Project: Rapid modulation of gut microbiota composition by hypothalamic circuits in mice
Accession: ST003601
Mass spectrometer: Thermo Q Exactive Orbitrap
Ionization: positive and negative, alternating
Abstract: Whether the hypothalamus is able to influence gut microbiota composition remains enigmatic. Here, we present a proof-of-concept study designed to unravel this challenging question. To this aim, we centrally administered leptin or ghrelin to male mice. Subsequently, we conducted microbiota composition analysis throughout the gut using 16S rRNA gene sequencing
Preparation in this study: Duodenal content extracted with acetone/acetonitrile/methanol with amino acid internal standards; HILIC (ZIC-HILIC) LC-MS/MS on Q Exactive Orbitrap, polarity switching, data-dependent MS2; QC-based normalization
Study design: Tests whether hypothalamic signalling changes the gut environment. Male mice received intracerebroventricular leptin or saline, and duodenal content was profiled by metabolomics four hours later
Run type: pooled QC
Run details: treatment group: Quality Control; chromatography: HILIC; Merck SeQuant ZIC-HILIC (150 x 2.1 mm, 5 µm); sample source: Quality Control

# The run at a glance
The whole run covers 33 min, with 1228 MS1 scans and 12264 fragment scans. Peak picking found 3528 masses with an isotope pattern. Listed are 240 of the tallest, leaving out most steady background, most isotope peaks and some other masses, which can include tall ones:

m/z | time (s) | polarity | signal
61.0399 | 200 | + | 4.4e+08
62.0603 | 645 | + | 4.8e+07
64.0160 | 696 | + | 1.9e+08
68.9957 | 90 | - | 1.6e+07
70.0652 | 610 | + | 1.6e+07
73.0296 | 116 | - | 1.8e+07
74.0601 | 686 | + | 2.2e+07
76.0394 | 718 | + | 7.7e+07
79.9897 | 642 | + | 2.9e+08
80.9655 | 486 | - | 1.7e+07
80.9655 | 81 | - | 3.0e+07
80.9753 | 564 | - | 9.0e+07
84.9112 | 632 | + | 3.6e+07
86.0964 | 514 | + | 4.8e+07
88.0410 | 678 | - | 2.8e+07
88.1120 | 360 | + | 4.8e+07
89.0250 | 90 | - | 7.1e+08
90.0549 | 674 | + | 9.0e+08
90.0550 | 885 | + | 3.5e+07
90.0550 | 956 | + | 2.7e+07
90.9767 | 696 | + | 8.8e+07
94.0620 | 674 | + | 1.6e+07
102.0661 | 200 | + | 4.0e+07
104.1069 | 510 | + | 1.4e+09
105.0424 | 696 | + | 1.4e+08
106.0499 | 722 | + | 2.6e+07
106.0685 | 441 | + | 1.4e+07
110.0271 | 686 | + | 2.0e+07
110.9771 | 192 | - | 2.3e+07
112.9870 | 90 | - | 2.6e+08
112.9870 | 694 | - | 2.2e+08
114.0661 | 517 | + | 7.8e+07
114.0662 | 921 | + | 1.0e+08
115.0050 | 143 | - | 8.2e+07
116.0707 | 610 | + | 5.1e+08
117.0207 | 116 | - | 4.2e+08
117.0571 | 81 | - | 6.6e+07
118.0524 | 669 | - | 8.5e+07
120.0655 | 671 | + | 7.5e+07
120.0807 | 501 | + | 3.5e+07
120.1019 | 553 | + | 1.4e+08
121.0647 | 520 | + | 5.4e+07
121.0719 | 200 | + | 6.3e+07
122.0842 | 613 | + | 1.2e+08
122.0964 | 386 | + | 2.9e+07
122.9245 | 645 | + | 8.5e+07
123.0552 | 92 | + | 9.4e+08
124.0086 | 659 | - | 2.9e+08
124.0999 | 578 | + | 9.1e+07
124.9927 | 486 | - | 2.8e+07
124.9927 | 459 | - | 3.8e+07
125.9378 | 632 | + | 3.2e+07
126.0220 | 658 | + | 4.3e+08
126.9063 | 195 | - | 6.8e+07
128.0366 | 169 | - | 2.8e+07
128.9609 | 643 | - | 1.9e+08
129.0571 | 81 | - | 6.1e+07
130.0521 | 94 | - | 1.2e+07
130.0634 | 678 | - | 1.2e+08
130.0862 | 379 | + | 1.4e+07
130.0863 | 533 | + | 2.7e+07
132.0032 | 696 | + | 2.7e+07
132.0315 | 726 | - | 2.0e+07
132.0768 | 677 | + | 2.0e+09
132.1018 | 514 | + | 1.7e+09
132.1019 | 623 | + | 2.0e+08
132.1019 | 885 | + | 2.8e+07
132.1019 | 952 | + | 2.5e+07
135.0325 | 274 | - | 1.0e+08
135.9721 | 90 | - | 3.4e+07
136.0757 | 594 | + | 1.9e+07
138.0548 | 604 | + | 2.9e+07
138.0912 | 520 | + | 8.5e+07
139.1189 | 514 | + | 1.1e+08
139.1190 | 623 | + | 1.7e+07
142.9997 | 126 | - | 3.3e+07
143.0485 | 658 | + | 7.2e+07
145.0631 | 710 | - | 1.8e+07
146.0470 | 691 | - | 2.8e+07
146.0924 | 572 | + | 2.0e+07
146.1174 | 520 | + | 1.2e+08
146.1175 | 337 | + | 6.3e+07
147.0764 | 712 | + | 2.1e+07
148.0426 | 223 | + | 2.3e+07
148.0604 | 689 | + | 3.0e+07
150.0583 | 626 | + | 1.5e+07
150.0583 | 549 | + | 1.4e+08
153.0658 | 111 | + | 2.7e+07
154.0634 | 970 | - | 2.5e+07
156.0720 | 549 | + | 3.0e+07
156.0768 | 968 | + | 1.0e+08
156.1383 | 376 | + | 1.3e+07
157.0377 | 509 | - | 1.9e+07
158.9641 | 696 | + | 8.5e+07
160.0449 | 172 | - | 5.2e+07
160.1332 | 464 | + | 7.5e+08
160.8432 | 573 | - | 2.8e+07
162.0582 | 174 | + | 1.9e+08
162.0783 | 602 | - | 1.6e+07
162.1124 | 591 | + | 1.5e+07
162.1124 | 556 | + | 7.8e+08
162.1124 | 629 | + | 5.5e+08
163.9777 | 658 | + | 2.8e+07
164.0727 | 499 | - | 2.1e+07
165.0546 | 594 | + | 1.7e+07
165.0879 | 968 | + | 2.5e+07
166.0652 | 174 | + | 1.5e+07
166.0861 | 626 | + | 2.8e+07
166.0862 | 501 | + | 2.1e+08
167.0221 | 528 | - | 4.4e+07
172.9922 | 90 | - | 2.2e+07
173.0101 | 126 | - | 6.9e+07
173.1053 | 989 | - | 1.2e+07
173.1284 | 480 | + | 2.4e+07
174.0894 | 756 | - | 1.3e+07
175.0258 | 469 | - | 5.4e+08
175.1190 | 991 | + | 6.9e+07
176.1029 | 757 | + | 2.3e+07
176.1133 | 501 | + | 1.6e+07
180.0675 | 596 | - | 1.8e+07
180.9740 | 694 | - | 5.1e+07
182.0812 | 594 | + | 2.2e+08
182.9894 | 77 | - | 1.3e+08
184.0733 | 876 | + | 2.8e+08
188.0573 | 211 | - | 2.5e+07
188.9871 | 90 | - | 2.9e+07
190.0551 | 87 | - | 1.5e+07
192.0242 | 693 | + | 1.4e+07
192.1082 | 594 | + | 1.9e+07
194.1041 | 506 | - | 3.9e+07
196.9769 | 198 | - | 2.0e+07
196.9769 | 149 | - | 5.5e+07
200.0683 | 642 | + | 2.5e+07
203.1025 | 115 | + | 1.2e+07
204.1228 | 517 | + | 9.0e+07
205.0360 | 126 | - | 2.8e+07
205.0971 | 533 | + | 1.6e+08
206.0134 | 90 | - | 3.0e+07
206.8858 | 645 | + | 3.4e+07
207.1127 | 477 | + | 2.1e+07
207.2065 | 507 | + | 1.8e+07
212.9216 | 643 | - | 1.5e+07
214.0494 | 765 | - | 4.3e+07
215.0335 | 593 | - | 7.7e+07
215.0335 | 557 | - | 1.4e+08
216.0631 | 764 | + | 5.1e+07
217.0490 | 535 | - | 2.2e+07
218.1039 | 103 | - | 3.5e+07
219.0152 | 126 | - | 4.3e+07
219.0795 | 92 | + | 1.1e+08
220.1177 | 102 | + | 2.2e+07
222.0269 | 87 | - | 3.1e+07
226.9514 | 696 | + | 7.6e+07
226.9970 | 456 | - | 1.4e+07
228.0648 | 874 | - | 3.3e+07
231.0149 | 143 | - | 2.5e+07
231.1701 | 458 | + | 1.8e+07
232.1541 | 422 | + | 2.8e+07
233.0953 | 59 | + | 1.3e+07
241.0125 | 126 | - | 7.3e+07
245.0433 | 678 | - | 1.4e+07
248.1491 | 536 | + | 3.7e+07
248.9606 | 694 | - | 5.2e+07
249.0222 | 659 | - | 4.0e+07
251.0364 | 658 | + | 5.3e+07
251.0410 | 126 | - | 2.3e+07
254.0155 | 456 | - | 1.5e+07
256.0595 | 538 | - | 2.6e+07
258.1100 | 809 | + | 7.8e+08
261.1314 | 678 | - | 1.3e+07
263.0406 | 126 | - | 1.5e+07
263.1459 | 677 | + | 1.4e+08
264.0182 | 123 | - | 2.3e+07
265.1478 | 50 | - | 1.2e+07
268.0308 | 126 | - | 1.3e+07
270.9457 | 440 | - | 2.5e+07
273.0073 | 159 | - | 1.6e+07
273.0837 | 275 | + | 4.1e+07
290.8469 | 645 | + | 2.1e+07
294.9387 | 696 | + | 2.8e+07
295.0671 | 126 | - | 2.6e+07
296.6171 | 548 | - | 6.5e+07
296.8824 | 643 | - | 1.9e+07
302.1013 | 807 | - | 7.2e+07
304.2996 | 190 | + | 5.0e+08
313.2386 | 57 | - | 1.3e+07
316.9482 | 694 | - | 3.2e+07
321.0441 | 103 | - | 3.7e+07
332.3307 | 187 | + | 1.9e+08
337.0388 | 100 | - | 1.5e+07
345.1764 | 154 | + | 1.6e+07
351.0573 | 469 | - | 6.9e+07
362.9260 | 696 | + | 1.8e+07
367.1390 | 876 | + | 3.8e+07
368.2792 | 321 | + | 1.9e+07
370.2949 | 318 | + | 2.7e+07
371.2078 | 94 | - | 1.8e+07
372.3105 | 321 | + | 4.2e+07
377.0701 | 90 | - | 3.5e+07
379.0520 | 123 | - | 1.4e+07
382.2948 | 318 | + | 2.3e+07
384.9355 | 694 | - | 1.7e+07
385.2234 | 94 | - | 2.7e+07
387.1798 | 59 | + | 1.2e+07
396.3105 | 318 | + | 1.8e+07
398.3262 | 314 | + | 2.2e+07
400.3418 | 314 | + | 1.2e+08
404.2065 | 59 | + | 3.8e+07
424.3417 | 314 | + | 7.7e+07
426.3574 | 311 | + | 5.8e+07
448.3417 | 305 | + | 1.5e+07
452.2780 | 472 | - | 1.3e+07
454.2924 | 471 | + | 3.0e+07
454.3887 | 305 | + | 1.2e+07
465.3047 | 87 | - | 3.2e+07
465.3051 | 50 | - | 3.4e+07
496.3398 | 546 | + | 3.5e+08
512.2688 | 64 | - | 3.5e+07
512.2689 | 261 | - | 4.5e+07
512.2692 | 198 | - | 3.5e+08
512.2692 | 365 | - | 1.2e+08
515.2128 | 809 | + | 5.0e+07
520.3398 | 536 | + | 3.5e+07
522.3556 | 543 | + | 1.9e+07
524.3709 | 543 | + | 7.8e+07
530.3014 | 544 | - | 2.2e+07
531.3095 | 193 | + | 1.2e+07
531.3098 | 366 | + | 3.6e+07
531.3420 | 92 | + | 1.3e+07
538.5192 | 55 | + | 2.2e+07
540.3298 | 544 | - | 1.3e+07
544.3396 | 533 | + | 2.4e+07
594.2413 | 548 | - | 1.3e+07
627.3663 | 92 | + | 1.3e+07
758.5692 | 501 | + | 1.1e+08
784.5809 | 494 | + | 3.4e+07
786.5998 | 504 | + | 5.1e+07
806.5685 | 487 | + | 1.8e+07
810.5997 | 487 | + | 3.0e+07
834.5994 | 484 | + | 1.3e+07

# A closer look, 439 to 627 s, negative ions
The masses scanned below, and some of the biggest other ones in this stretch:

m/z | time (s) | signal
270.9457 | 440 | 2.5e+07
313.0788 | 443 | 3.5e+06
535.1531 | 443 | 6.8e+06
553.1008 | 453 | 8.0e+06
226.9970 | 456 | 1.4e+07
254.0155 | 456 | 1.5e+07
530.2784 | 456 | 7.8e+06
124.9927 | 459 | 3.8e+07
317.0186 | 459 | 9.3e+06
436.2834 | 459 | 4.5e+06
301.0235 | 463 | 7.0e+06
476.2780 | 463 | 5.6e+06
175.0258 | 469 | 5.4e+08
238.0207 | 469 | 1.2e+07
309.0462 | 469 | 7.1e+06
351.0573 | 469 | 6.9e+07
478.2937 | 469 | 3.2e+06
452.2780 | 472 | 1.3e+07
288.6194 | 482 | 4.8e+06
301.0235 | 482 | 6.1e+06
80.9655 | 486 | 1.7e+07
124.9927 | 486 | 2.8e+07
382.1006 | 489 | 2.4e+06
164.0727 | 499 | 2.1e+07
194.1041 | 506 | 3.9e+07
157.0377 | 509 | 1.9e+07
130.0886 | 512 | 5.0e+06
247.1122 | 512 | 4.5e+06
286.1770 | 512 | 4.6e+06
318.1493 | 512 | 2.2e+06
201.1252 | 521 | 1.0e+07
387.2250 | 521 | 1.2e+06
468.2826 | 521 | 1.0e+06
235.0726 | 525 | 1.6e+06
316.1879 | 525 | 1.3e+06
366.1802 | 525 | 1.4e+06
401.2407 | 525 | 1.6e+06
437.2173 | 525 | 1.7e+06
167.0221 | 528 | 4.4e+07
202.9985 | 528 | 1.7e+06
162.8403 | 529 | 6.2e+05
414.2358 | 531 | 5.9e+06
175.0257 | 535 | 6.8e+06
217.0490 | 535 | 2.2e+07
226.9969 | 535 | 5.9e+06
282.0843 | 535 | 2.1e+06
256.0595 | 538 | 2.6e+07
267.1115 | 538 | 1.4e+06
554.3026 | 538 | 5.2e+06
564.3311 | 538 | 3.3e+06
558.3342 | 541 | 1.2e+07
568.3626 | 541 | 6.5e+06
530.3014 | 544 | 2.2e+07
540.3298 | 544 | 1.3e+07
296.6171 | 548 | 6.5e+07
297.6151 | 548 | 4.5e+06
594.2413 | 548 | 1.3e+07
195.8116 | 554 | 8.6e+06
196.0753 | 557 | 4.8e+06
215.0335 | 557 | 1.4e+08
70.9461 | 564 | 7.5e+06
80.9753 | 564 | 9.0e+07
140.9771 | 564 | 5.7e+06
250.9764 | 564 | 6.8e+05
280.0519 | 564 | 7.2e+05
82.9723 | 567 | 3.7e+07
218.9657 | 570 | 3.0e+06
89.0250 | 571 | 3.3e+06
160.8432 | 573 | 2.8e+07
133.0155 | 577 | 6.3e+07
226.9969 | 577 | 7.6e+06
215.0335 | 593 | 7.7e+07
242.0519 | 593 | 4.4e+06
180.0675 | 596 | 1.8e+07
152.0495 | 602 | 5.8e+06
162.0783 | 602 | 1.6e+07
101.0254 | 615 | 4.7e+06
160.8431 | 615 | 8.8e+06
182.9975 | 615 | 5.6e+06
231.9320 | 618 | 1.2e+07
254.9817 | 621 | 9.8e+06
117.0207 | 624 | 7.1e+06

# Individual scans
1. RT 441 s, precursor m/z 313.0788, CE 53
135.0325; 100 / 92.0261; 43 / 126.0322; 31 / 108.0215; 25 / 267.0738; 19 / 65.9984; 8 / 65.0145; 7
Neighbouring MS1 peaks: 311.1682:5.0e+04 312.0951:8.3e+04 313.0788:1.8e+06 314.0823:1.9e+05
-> Composition C11H13N4O7-; not identified further.
Peak assignments:
  m/z 65.0145 C3HN2-
  m/z 65.9984 C3NO-
  m/z 92.0261 C4H2N3-
  m/z 108.0215 C6H4O2-•
  m/z 126.0322 C6H6O3-•
  m/z 135.0325 C7H5NO2-•
  m/z 267.0738 C10H11N4O5- loss of CH2O2

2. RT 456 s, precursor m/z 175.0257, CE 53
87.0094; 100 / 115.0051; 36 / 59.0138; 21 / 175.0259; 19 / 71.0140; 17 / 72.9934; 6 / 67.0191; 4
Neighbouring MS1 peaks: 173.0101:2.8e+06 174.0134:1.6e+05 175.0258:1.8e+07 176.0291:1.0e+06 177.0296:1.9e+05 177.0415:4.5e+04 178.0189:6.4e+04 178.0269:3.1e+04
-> Composition C6H7O6-; not identified further.
Peak assignments:
  m/z 59.0138 C2H3O2- loss of C4H4O4
  m/z 71.0140 C3H3O2- loss of C3H4O4
  m/z 72.9934 C2HO3- loss of C4H6O3
  m/z 87.0094 C3H3O3- loss of C3H4O3
  m/z 175.0259 C6H7O6- (precursor)

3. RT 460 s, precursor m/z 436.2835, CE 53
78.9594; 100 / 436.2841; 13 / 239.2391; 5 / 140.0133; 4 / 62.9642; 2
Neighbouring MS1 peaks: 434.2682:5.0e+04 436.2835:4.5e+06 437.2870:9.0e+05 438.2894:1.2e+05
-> Ion C21H43NO6P-, likely [M-H]- of C21H44NO6P; structure open.
Peak assignments:
  m/z 78.9594 O3P-
  m/z 239.2391 C16H31O- loss of C5H12NO5P
  m/z 436.2841 C21H43NO6P- (precursor)

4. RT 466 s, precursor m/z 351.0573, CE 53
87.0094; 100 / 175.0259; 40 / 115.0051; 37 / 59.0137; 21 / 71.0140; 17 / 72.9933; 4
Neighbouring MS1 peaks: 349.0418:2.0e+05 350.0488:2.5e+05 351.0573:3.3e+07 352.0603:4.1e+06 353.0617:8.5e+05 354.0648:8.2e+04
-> Composition C12H15O12-; not identified further. Class: Dihydrofurans.
Peak assignments:
  m/z 59.0137 C2H3O2-
  m/z 71.0140 C3H3O2-
  m/z 72.9933 C2HO3-
  m/z 87.0094 C3H3O3-
  m/z 175.0259 C6H7O6- loss of C6H8O6

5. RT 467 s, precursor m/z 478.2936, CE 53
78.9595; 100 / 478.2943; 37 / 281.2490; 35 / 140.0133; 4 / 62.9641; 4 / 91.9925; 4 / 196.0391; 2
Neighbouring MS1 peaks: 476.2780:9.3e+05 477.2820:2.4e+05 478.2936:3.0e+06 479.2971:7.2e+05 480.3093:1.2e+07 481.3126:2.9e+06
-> Lipid: LPE 18:1 (C23H46NO7P, [M-H]-).
Peak assignments:
  m/z 78.9595 O3P-
  m/z 281.2490 C18H33O2- loss of C5H12NO5P
  m/z 478.2943 C23H45NO7P- (precursor)

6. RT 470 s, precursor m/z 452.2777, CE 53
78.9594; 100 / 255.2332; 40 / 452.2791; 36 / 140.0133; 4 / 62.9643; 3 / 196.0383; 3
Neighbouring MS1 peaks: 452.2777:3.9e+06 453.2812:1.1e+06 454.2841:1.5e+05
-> Level 3: LPE 16:0 | C21H44NO7P | [M-H]-. The spectrum gives chain length, not branching or attachment site.
Peak assignments:
  m/z 78.9594 O3P-
  m/z 255.2332 C16H31O2- loss of C5H12NO5P
  m/z 452.2791 C21H43NO7P- (precursor)

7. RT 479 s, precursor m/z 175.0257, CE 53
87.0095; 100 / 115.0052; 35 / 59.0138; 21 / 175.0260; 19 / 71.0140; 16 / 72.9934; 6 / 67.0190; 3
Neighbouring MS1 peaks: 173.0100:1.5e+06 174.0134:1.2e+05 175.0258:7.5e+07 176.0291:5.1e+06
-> Composition C6H7O6-; not identified further.
Peak assignments:
  m/z 59.0138 C2H3O2- loss of C4H4O4
  m/z 71.0140 C3H3O2- loss of C3H4O4
  m/z 72.9934 C2HO3- loss of C4H6O3
  m/z 87.0095 C3H3O3- loss of C3H4O3
  m/z 175.0260 C6H7O6- (precursor)

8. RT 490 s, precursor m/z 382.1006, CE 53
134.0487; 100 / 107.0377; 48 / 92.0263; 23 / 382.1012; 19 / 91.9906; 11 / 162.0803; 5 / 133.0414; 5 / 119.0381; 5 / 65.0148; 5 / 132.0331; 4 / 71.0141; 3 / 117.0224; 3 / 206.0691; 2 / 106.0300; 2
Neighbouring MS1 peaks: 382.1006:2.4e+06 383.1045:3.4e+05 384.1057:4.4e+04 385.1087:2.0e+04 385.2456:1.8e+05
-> Composition C14H16N5O8-; not identified further. Class: Purine nucleosides.
Peak assignments:
  m/z 65.0148 C3HN2-
  m/z 92.0263 C4H2N3-
  m/z 107.0377 C6H5NO-•
  m/z 133.0414 C7H5N2O-
  m/z 134.0487 C7H6N2O-•
  m/z 382.1012 C14H16N5O8- (precursor)
Structure candidates for C14H17N5O8 [M-H]-, most likely first:
  37% S-N6-succinyladenosine, O=C(O)CC(Nc1ncnc2c1ncn2C1OC(CO)C(O)C1O)C(=O)O
  63% none of these

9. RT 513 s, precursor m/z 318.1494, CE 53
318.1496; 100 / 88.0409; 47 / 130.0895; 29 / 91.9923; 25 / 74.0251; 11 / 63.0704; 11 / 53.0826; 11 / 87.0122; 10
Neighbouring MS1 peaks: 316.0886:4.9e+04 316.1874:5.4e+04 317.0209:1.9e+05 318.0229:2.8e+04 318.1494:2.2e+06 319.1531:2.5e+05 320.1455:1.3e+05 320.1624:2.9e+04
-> Small ions: 88.0409 C3H6NO2-, 74.0251 C2H4NO2-.

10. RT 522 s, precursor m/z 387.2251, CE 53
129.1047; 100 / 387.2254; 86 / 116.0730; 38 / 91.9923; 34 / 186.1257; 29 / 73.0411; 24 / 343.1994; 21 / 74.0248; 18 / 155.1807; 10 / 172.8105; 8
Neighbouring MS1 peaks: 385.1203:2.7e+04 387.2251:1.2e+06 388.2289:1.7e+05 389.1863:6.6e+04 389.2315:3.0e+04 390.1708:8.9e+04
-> Ion C17H31N4O6-, likely [M-H]- of C17H32N4O6; structure open.

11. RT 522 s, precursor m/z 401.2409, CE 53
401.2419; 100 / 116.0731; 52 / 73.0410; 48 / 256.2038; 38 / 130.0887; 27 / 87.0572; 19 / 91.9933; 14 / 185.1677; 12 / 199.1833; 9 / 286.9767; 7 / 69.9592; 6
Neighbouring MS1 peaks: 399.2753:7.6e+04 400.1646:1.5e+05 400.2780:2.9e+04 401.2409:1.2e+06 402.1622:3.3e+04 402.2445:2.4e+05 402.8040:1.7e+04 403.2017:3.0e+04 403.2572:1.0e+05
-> Ion C18H33N4O6-, likely [M-H]- of C18H34N4O6; structure open.

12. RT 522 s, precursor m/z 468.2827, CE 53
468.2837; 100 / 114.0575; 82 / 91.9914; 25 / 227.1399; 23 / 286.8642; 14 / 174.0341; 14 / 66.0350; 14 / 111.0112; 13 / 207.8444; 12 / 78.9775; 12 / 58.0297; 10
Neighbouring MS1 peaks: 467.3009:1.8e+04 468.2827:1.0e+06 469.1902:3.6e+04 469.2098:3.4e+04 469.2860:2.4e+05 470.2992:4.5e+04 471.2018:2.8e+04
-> Small ions: 66.0350 C4H4N-, 58.0297 C2H4NO-.

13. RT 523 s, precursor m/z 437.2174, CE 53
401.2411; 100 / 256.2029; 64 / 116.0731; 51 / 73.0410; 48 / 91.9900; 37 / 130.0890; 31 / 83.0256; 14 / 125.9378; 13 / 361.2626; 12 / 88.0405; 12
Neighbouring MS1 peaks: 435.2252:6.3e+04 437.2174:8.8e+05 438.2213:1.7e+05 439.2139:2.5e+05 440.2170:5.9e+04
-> Appears at about the same time as scan 11, and the two masses fit one molecule, C18H34N4O6, as [M-H]- there and [M+Cl]- here. So this ion is probably C18H34ClN4O6-.
Peak assignments:
  m/z 73.0410 C2H5N2O-
  m/z 83.0256 C3H3N2O-
  m/z 88.0405 C3H6NO2-
  m/z 256.2029 C13H26N3O2- loss of C5H8ClNO4
  m/z 401.2411 C18H33N4O6- loss of HCl
Structure candidates for C18H34N4O6 [M+Cl]-, most likely first:
  7% CCC(C)C(NC(=O)C(C)NC(=O)C(N)C(C)O)C(=O)NC(C(=O)O)C(C)C (in silico)
  6% CC(C)CC(NC(=O)C(C)NC(=O)C(N)C(C)O)C(=O)NC(C(=O)O)C(C)C (in silico)
  87% none of these

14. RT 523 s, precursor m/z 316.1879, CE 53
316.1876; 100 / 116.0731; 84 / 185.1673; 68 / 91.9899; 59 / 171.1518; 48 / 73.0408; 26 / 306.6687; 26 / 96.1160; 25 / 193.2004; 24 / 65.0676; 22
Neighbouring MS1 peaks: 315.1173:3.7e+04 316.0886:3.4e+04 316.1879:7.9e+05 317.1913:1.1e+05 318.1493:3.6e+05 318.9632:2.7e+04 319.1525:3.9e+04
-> Ion C14H26N3O5-, likely [M-H]- of C14H27N3O5; structure open.

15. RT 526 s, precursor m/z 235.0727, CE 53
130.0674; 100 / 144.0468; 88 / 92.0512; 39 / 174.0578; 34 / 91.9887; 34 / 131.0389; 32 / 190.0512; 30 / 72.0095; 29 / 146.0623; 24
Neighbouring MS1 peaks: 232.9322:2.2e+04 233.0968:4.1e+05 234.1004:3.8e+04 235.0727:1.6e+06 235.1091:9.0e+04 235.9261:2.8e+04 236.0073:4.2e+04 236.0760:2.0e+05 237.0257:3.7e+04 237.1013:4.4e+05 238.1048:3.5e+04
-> Ion formula probably C11H11N2O4-.

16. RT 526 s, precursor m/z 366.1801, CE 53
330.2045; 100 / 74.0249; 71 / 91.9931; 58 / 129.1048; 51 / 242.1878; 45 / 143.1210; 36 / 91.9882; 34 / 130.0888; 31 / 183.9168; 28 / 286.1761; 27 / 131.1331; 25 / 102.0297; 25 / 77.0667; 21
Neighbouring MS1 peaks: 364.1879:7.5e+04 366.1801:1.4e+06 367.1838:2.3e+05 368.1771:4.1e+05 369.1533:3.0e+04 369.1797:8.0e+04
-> Composition C15H29ClN3O5-; not identified further. This scan alone may not settle the call.

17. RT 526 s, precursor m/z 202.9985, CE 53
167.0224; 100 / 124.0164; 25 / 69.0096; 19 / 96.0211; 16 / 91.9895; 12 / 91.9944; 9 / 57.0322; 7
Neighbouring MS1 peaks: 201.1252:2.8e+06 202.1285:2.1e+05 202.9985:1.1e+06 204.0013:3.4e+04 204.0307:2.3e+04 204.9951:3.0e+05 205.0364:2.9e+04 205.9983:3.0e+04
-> Neutral losses: HCl to 167.0224. Small ions: 69.0096 C2HN2O-.

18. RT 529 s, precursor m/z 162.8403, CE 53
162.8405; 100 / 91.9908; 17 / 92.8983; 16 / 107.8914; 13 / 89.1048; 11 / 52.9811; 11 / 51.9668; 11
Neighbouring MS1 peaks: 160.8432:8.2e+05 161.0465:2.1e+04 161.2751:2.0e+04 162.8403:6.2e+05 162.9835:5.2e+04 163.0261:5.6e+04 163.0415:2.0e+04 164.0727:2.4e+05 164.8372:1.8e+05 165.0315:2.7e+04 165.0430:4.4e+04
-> Likely inorganic or metal-containing ion.

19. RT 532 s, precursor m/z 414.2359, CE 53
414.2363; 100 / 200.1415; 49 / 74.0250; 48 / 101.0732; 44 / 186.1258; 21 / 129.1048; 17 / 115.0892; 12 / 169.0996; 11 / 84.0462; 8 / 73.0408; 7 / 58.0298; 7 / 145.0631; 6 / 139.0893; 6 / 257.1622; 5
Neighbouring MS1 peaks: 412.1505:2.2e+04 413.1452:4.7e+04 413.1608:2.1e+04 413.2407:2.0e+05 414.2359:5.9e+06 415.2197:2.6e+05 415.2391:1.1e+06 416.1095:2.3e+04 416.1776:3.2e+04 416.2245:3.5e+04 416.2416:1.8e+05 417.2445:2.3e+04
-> Ion C18H32N5O6-, likely [M-H]- of C18H33N5O6; structure open.
Peak assignments:
  m/z 58.0298 C2H4NO-
  m/z 73.0408 C2H5N2O-
  m/z 74.0250 C2H4NO2-
  m/z 84.0462 C4H6NO-
  m/z 186.1258 C8H16N3O2-
  m/z 200.1415 C9H18N3O2-
  m/z 257.1622 C11H21N4O3- loss of C7H11NO3
  m/z 414.2363 C18H32N5O6- (precursor)
Structure candidates for C18H33N5O6 [M-H]-, most likely first:
  15% CCC(C)C(N)C(=O)NCC(=O)NC(C(=O)NC(C)C(=O)NCC(=O)O)C(C)C
  7% CC(NC(=O)C(N)C(C)C)C(=O)NC(C(=O)NC(C)C(=O)NCC(=O)O)C(C)C
  3% CC(C)CC(N)C(=O)NCC(=O)NC(C(=O)NC(C)C(=O)NCC(=O)O)C(C)C (in silico)
  75% none of these

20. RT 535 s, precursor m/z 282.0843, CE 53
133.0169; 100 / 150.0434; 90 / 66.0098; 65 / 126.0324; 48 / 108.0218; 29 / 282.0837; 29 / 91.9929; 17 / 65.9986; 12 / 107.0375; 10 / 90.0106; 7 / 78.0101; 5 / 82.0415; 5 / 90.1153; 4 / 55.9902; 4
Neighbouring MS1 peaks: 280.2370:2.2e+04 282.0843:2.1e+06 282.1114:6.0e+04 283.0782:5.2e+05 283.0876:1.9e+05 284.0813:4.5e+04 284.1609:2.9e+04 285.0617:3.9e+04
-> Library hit: Guanosine; C10H13N5O5; [M-H]-; Nc1nc(=O)c2ncn(C3OC(CO)C(O)C3O)c2[nH]1.
Peak assignments:
  m/z 65.9986 C3NO-
  m/z 78.0101 C3N3-
  m/z 82.0415 C3H4N3-
  m/z 90.0106 C4N3- loss of C6H12N2O5
  m/z 108.0218 C6H4O2-•
  m/z 126.0324 C6H6O3-•
  m/z 150.0434 C7H6N2O2-•
  m/z 282.0837 C10H12N5O5- (precursor)

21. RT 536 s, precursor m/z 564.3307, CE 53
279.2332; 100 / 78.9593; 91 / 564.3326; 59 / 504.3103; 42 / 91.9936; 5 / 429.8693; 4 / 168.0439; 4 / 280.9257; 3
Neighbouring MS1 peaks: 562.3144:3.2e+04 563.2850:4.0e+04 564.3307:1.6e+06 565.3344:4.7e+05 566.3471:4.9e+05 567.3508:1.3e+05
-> LPC 18:2, C26H50NO7P, [M+HCOO]-; lysophosphatidylcholine by its class-specific fragments. The chain is known only by its carbons and double bonds.
Peak assignments:
  m/z 78.9593 O3P-
  m/z 279.2332 C18H31O2-
  m/z 504.3103 C25H47NO7P- loss of C2H4O2
  m/z 564.3326 C27H51NO9P- (precursor)

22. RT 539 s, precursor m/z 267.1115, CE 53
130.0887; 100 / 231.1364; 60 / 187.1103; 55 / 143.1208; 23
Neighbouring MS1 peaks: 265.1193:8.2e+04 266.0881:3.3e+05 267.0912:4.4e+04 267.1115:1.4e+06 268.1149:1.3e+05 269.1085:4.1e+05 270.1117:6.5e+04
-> Composition C10H20ClN2O4-; not identified further. This ion alone may not settle the call.

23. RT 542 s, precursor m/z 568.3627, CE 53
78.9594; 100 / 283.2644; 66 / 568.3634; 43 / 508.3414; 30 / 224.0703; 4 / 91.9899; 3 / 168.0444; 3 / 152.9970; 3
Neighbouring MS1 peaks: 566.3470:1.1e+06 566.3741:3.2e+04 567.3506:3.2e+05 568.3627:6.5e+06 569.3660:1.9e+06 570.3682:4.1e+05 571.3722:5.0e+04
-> lysophosphatidylcholine; LPC 18:0; C26H54NO7P; [M+HCOO]-.
Peak assignments:
  m/z 78.9594 O3P-
  m/z 283.2644 C18H35O2-
  m/z 508.3414 C25H51NO7P- loss of C2H4O2
  m/z 568.3634 C27H55NO9P- (precursor)

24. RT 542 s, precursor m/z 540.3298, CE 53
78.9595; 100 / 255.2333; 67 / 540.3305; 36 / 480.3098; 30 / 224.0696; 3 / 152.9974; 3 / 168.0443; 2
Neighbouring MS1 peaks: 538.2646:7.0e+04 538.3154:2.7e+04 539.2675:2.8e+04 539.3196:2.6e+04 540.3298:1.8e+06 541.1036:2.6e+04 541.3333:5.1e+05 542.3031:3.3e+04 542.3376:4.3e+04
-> [M+HCOO]- of LPC 16:0, C24H50NO7P (rule-based lipid annotation).
Peak assignments:
  m/z 78.9595 O3P-
  m/z 255.2333 C16H31O2-
  m/z 480.3098 C23H47NO7P- loss of C2H4O2
  m/z 540.3305 C25H51NO9P- (precursor)

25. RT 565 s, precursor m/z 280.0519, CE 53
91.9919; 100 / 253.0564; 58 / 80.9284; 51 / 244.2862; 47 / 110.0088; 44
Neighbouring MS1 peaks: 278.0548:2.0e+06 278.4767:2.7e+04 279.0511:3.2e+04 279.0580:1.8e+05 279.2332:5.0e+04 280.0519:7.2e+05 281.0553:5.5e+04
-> Ion formula probably C8H13N3O6P-. The selected precursor is its M+2 isotope peak.

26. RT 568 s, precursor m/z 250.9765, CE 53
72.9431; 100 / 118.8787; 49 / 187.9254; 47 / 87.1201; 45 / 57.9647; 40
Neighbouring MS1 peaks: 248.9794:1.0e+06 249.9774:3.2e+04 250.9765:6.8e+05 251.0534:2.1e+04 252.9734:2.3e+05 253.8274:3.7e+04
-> Likely inorganic or metal-containing ion.

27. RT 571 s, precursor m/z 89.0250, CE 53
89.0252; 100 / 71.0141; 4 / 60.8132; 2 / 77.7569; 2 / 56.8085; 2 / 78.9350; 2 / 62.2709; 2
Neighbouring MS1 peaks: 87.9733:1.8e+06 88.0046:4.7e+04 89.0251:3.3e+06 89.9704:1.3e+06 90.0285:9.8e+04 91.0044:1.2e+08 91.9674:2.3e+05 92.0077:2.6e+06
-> Ion formula probably C3H5O3-.

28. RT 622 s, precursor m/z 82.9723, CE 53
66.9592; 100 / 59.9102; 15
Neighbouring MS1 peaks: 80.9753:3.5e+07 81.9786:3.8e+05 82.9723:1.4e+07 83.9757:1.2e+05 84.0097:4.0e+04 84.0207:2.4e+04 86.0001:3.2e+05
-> Likely inorganic or metal-containing ion. This scan alone may not settle the call.

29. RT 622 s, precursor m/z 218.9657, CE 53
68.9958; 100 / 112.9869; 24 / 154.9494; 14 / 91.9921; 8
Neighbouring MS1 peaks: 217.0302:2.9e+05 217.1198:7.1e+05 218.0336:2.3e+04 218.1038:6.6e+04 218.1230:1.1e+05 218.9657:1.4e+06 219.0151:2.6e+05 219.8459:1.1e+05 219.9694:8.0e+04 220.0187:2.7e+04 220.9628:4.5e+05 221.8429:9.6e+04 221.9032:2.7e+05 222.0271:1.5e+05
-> Ion C3H2ClF6O2-, likely [M+Cl]- of C3H2F6O2; structure open.
Peak assignments:
  m/z 68.9958 CF3- loss of C2H2ClF3O2
Structure candidates for C3H2F6O2 [M+Cl]-, most likely first:
  57% 1,1,1,3,3,3-hexafluoropropane-2,2-diol, OC(O)(C(F)(F)F)C(F)(F)F
  43% none of these

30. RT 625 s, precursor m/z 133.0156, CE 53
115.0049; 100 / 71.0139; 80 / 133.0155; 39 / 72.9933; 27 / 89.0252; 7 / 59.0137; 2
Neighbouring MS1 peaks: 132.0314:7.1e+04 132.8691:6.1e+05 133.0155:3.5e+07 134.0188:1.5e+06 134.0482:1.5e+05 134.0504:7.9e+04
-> Ion formula probably C5HN4O-. This scan alone may not settle the call.

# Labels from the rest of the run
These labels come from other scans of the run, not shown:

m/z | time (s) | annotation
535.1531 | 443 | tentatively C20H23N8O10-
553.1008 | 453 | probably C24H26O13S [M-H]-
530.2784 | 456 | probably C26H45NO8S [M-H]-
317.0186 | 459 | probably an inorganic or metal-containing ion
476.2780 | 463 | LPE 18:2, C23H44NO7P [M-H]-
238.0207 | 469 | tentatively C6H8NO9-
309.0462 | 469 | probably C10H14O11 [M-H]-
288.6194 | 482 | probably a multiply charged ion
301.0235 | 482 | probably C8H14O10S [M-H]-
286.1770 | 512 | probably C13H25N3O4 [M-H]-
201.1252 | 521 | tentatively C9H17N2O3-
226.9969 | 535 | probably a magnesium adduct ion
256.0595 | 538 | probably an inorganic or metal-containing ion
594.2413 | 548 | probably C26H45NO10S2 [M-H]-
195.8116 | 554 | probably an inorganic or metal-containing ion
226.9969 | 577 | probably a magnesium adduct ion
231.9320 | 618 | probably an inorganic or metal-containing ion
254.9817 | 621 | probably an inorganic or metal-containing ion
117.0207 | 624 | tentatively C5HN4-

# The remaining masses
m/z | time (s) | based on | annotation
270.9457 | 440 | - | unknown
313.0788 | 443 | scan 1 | C11H13N4O7-
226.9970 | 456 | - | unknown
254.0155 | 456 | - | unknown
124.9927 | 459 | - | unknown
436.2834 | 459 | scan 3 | probably C21H44NO6P [M-H]-
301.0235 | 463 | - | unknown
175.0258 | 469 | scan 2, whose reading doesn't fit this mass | unknown
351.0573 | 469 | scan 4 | C12H15O12-
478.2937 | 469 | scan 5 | LPE 18:1, C23H46NO7P [M-H]-
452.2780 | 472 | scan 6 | LPE 16:0, C21H44NO7P [M-H]-
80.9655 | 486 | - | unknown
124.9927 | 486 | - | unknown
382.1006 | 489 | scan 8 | C14H16N5O8-
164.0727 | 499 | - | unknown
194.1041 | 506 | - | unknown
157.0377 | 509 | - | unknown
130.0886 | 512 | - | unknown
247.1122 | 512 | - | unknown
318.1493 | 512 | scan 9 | unknown
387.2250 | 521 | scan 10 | probably C17H32N4O6 [M-H]-
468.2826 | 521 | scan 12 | unknown
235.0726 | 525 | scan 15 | tentatively C11H11N2O4-
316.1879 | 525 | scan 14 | probably C14H27N3O5 [M-H]-
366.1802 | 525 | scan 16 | probably C15H29ClN3O5-
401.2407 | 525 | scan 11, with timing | probably [M-H]- of the molecule that gives 437.2173 (C18H34N4O6)
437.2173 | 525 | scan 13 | probably C18H34N4O6 [M+Cl]-
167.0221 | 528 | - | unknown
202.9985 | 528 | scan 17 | unknown
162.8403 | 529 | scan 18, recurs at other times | probably an inorganic or metal-containing ion (perhaps background, or a peak's tail)
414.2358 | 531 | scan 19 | probably C18H33N5O6 [M-H]-
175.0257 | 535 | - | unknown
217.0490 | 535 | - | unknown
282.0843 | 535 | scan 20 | putatively Guanosine, C10H13N5O5 [M-H]-
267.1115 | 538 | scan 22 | probably C10H20ClN2O4-
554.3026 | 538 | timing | probably [M+Cl]- of the molecule that gives 564.3311 (LPC 18:2)
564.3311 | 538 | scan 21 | LPC 18:2, C26H50NO7P [M+HCOO]-
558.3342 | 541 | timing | probably [M+Cl]- of the molecule that gives 568.3626 (LPC 18:0)
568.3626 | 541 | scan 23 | LPC 18:0, C26H54NO7P [M+HCOO]-
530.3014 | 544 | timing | probably [M+Cl]- of the molecule that gives 540.3298 (LPC 16:0)
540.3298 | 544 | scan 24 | LPC 16:0, C24H50NO7P [M+HCOO]-
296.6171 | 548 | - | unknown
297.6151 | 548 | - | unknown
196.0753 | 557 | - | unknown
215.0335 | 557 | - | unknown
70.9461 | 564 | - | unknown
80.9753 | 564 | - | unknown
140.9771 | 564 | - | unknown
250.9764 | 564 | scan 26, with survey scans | probably an isotope peak of 248.9793
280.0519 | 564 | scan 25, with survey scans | probably an isotope peak of 278.0548
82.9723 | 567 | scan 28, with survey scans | probably an isotope peak of 80.9753
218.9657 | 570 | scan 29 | probably C3H2F6O2 [M+Cl]-
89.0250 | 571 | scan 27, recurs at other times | tentatively C3H5O3- (perhaps background, or a peak's tail)
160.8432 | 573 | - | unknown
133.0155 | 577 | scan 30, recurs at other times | tentatively C5HN4O- (perhaps background, or a peak's tail)
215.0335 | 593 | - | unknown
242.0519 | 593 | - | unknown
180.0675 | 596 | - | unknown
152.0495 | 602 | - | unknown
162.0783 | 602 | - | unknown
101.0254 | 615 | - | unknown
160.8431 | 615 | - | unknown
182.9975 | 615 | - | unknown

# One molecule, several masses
- At 525 s, 2 masses probably come from one molecule, C18H34N4O6: 437.2173 [M+Cl]- and 401.2407 [M-H]-.
- At 538 s, 2 masses probably come from one molecule, LPC 18:2 (C26H50NO7P): 564.3311 [M+HCOO]- and 554.3026 [M+Cl]-.
- At 541 s, 2 masses probably come from one molecule, LPC 18:0 (C26H54NO7P): 568.3626 [M+HCOO]- and 558.3342 [M+Cl]-.
- At 544 s, 2 masses probably come from one molecule, LPC 16:0 (C24H50NO7P): 540.3298 [M+HCOO]- and 530.3014 [M+Cl]-.